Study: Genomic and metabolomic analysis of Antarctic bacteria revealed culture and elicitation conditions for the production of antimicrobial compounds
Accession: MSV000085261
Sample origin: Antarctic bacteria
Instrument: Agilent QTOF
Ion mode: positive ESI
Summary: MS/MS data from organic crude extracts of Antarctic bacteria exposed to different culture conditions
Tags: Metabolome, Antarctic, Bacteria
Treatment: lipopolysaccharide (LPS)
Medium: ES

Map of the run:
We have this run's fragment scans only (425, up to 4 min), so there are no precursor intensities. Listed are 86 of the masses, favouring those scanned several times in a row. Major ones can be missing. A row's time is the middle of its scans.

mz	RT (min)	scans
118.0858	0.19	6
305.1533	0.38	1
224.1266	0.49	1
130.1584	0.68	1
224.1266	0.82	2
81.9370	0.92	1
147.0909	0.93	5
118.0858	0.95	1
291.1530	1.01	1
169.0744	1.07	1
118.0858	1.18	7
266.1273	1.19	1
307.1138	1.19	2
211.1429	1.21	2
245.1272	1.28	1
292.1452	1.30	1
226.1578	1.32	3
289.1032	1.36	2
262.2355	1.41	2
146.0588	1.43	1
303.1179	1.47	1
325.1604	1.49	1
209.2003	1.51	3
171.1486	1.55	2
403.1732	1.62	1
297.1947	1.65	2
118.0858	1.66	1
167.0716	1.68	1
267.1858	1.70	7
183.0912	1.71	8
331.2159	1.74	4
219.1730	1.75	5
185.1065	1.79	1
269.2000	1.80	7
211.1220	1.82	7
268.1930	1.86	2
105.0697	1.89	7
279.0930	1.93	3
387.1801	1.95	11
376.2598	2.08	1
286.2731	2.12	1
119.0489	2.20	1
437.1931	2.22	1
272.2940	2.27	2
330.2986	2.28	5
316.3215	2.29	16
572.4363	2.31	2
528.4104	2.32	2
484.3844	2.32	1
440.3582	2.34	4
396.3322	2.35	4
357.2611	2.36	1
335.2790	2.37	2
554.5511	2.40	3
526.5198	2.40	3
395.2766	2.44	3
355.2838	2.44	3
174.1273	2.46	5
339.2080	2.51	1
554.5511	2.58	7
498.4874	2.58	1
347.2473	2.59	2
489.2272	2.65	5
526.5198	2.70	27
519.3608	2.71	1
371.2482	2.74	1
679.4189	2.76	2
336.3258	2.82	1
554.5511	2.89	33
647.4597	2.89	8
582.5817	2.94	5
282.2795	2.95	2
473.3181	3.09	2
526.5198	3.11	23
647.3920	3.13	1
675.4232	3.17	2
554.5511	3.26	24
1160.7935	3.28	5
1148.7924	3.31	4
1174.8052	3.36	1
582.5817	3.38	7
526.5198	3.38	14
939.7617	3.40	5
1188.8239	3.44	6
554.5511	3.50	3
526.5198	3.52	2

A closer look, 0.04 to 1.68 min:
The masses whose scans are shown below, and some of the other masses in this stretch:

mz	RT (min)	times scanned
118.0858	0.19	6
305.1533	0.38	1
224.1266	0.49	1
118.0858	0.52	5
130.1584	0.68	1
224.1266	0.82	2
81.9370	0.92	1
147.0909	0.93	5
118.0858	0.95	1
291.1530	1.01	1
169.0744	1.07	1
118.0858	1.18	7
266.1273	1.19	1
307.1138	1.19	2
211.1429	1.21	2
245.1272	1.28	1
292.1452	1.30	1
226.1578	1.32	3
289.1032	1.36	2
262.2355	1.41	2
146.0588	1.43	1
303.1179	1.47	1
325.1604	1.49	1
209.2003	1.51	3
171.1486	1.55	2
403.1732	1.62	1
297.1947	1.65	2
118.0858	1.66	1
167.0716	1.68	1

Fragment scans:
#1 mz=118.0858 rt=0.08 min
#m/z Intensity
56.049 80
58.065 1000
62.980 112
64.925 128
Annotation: Composition C5H12NO2+; not identified further.
Assigned peaks:
56.049: C3H6N+ (loss of C2H6O2)
58.065: C3H8N+ (loss of C2H4O2)

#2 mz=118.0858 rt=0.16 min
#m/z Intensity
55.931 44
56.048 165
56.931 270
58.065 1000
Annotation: Composition C5H12NO2+; not identified further.
Assigned peaks:
58.065: C3H8N+ (loss of C2H4O2)

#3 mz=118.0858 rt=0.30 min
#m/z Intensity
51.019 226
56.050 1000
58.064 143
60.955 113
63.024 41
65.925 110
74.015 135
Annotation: Composition C5H12NO2+; not identified further.
Assigned peaks:
56.050: C3H6N+ (loss of C2H6O2)
58.064: C3H8N+ (loss of C2H4O2)

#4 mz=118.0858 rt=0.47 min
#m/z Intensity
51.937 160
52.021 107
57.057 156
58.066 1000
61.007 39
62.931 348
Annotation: Composition C5H12NO2+; not identified further.
Assigned peaks:
58.066: C3H8N+ (loss of C2H4O2)

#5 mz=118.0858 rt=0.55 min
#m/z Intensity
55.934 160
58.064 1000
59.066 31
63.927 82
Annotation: Composition C5H12NO2+; not identified further.
Assigned peaks:
58.064: C3H8N+ (loss of C2H4O2)

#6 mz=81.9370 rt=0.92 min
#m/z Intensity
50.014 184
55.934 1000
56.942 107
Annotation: Reads as inorganic or metal-containing ion. A better scan would help confirm this.

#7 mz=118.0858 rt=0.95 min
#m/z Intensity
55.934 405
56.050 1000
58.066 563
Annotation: Composition C5H12NO2+; not identified further.
Assigned peaks:
56.050: C3H6N+ (loss of C2H6O2)
58.066: C3H8N+ (loss of C2H4O2)

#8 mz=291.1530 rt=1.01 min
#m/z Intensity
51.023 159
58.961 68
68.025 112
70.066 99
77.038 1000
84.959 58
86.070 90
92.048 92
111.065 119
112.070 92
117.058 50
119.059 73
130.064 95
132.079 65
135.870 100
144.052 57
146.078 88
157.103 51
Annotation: By mass alone: 86.070 C3H8N3+, 70.066 C4H8N+, 51.023 C4H3+.

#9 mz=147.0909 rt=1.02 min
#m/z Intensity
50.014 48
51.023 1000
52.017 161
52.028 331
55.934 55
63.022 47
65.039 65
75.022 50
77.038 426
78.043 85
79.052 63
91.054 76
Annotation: C9H11N2+; most likely C9H10N2 as [M+H]+. No structure assigned.
Structure candidates for C9H10N2 [M+H]+, most likely first:
Dimethylbenzimidazole, Cc1cc2nc[nH]c2cc1C 0.28
2,6-dimethyl-1H-benzimidazole, Cc1ccc2nc(C)[nH]c2c1 0.16
2-Phenyl-2-imidazoline, c1ccc(C2=NCCN2)cc1 0.09
other 0.47
Assigned peaks:
51.023: C4H3+ (loss of C5H8N2)
52.017: C3H2N+ (loss of C6H9N)
63.022: C5H3+ (loss of C4H8N2)
65.039: C5H5+ (loss of C4H6N2)
77.038: C6H5+ (loss of C3H6N2)
91.054: C7H7+ (loss of C2H4N2)

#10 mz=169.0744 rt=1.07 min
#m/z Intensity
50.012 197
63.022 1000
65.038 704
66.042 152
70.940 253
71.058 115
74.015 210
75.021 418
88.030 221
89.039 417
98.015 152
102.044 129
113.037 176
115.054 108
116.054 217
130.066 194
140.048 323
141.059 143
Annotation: Tentatively Norharman, c1ccc2c(c1)[nH]c1cnccc12 (C11H8N2, [M+H]+).
Structure candidates for C11H8N2 [M+H]+, most likely first:
Norharman, c1ccc2c(c1)[nH]c1cnccc12 0.50
C1=Cc2c[nH]c3cccc(c23)C=N1 0.04
other 0.46
Assigned peaks:
63.022: C5H3+ (loss of C6H6N2)
65.038: C5H5+ (loss of C6H4N2)
89.039: C7H5+ (loss of C4H4N2)
113.037: C9H5+ (loss of C2H4N2)
115.054: C9H7+ (loss of C2H2N2)
130.066: C9H8N+ (loss of C2HN)
140.048: C10H6N+ (loss of CH3N)

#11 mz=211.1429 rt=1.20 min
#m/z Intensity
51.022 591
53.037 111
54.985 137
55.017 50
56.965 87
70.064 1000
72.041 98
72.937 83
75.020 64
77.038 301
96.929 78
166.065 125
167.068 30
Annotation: C11H19N2O2+; most likely C11H18N2O2 as [M+H]+. No structure assigned.
Assigned peaks:
51.022: C4H3+ (loss of C7H16N2O2)
53.037: C4H5+ (loss of C7H14N2O2)
55.017: C3H3O+ (loss of C8H16N2O)
70.064: C4H8N+ (loss of C7H11NO2)
77.038: C6H5+ (loss of C5H14N2O2)

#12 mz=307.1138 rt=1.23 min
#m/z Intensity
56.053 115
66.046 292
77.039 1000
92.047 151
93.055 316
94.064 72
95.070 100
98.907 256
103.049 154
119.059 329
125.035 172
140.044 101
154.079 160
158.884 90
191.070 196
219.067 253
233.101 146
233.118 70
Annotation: By mass alone: 140.044 C5H6N3O2+, 77.039 C6H5+. Candidate ion formulas, none certain: C12H15N6O4+ 0.15.

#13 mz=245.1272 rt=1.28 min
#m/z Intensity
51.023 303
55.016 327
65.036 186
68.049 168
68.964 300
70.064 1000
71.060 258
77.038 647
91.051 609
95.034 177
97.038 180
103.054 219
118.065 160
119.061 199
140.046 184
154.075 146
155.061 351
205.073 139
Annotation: Best ion formula, uncertain: C14H17N2O2+.
Assigned peaks:
51.023: C4H3+ (loss of C10H14N2O2)
68.049: C4H6N+ (loss of C10H11NO2)
70.064: C4H8N+ (loss of C10H9NO2)
71.060: C3H7N2+ (loss of C11H10O2)
77.038: C6H5+ (loss of C8H12N2O2)
91.051: C2H7N2O2+ (loss of C12H10)
97.038: C4H5N2O+ (loss of C10H12O)
103.054: C8H7+ (loss of C6H10N2O2)
118.065: C8H8N+ (loss of C6H9NO2)
119.061: C7H7N2+ (loss of C7H10O2)
155.061: C10H7N2+ (loss of C4H10O2)

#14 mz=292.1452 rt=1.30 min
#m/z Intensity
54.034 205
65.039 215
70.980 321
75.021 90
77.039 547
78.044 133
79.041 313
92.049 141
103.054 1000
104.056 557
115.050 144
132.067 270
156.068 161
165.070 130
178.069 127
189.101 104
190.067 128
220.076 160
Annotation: By mass alone: 103.054 C8H7+, 92.049 C6H6N+, 65.039 C5H5+, 54.034 C3H4N+.

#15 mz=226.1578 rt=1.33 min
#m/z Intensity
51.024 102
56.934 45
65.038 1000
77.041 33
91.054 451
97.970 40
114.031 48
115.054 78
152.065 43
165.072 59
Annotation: Composition C16H20N+; not identified further. Class: Benzene and substituted derivatives.
Structure candidates for C16H20N [M]+, most likely first:
Dibenzyldimethyl ammonium, C[N+](C)(Cc1ccccc1)Cc1ccccc1 0.12
other 0.88
Assigned peaks:
51.024: C4H3+ (loss of C12H17N)
65.038: C5H5+ (loss of C11H15N)
91.054: C7H7+ (loss of C9H13N)
115.054: C9H7+ (loss of C7H13N)

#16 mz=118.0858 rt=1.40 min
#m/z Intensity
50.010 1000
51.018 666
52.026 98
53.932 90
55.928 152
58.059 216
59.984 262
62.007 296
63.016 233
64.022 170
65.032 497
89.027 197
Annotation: Composition C5H12NO2+; not identified further. A better scan would help confirm this. Some main peaks are unassigned, so the spectrum may be mixed.

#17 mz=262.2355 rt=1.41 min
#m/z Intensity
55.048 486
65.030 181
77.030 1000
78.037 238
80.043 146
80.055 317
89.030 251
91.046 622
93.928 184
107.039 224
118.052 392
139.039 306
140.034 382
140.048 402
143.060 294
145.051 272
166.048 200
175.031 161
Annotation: Composition C14H32NO3+; not identified further. A better scan would help confirm this. Some main peaks are unassigned, so the spectrum may be mixed.

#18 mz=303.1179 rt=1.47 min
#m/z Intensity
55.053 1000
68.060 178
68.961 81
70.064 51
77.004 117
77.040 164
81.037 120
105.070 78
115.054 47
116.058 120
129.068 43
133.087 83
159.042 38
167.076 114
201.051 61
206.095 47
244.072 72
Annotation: By mass alone: 70.064 C4H8N+, 55.053 C4H7+.

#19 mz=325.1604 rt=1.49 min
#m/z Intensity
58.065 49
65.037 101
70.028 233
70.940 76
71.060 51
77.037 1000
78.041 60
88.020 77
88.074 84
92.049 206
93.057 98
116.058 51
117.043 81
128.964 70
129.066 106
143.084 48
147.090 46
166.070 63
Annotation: By mass alone: 92.049 C6H6N+, 88.074 C4H10NO+, 71.060 C3H7N2+, 70.028 C3H4NO+.

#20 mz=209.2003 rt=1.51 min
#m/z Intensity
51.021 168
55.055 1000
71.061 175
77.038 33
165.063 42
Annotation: Composition C13H25N2+; not identified further.
Assigned peaks:
51.021: C4H3+ (loss of C9H22N2)
55.055: C4H7+ (loss of C9H18N2)
71.061: C3H7N2+ (loss of C10H18)

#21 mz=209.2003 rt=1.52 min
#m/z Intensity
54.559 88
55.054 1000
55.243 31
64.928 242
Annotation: Composition C13H25N2+; not identified further. A better scan would help confirm this.
Assigned peaks:
55.054: C4H7+ (loss of C9H18N2)

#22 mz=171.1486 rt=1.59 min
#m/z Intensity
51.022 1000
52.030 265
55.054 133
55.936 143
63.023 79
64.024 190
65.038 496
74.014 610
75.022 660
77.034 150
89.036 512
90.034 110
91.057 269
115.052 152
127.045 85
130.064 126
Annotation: C9H19N2O+; most likely C9H18N2O as [M+H]+. No structure assigned. A better scan would help confirm this.
Assigned peaks:
51.022: C4H3+
55.054: C4H7+ (loss of C5H12N2O)
63.023: C5H3+
65.038: C5H5+

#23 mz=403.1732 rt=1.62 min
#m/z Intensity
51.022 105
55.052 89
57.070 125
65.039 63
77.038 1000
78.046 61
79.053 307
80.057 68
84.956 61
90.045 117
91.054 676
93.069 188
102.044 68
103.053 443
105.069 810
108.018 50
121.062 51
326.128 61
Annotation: By mass alone: 108.018 C4H2N3O+, 65.039 C5H5+, 57.070 C4H9+.

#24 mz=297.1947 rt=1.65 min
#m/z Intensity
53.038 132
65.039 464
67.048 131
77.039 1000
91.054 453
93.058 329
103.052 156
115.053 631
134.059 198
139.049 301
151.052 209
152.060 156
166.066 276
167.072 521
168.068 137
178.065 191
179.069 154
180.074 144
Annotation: C19H25N2O+; most likely C19H24N2O as [M+H]+. No structure assigned.
Assigned peaks:
53.038: C4H5+
65.039: C5H5+
77.039: C6H5+
91.054: C7H7+
115.053: C9H7+ (loss of C10H18N2O)
134.059: C8H8NO+ (loss of C11H17N)
151.052: C12H7+ (loss of C7H18N2O)
166.066: C12H8N+ (loss of C7H17NO)

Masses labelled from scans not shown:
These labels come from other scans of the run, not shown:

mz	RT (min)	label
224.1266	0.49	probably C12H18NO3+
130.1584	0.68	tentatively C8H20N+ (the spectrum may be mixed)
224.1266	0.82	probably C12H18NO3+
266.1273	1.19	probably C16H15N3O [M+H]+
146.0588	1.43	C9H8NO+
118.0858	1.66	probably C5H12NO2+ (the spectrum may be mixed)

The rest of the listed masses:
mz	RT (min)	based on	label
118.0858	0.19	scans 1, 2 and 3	C5H12NO2+
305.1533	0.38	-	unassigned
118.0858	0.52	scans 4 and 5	C5H12NO2+
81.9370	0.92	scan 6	probably an inorganic or metal-containing ion
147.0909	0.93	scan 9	probably C9H10N2 [M+H]+
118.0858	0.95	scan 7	C5H12NO2+
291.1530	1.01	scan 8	unassigned
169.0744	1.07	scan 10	tentatively Norharman, C11H8N2 [M+H]+
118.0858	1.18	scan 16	probably C5H12NO2+ (the spectrum may be mixed)
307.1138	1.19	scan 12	unassigned
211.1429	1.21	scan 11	probably C11H18N2O2 [M+H]+
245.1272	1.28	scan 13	tentatively C14H17N2O2+
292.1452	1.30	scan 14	unassigned
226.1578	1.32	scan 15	C16H20N+
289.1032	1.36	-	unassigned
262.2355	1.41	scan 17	probably C14H32NO3+ (the spectrum may be mixed)
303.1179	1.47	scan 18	unassigned
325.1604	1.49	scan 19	unassigned
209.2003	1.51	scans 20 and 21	C13H25N2+
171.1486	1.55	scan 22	probably C9H18N2O [M+H]+
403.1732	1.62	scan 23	unassigned
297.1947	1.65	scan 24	probably C19H24N2O [M+H]+
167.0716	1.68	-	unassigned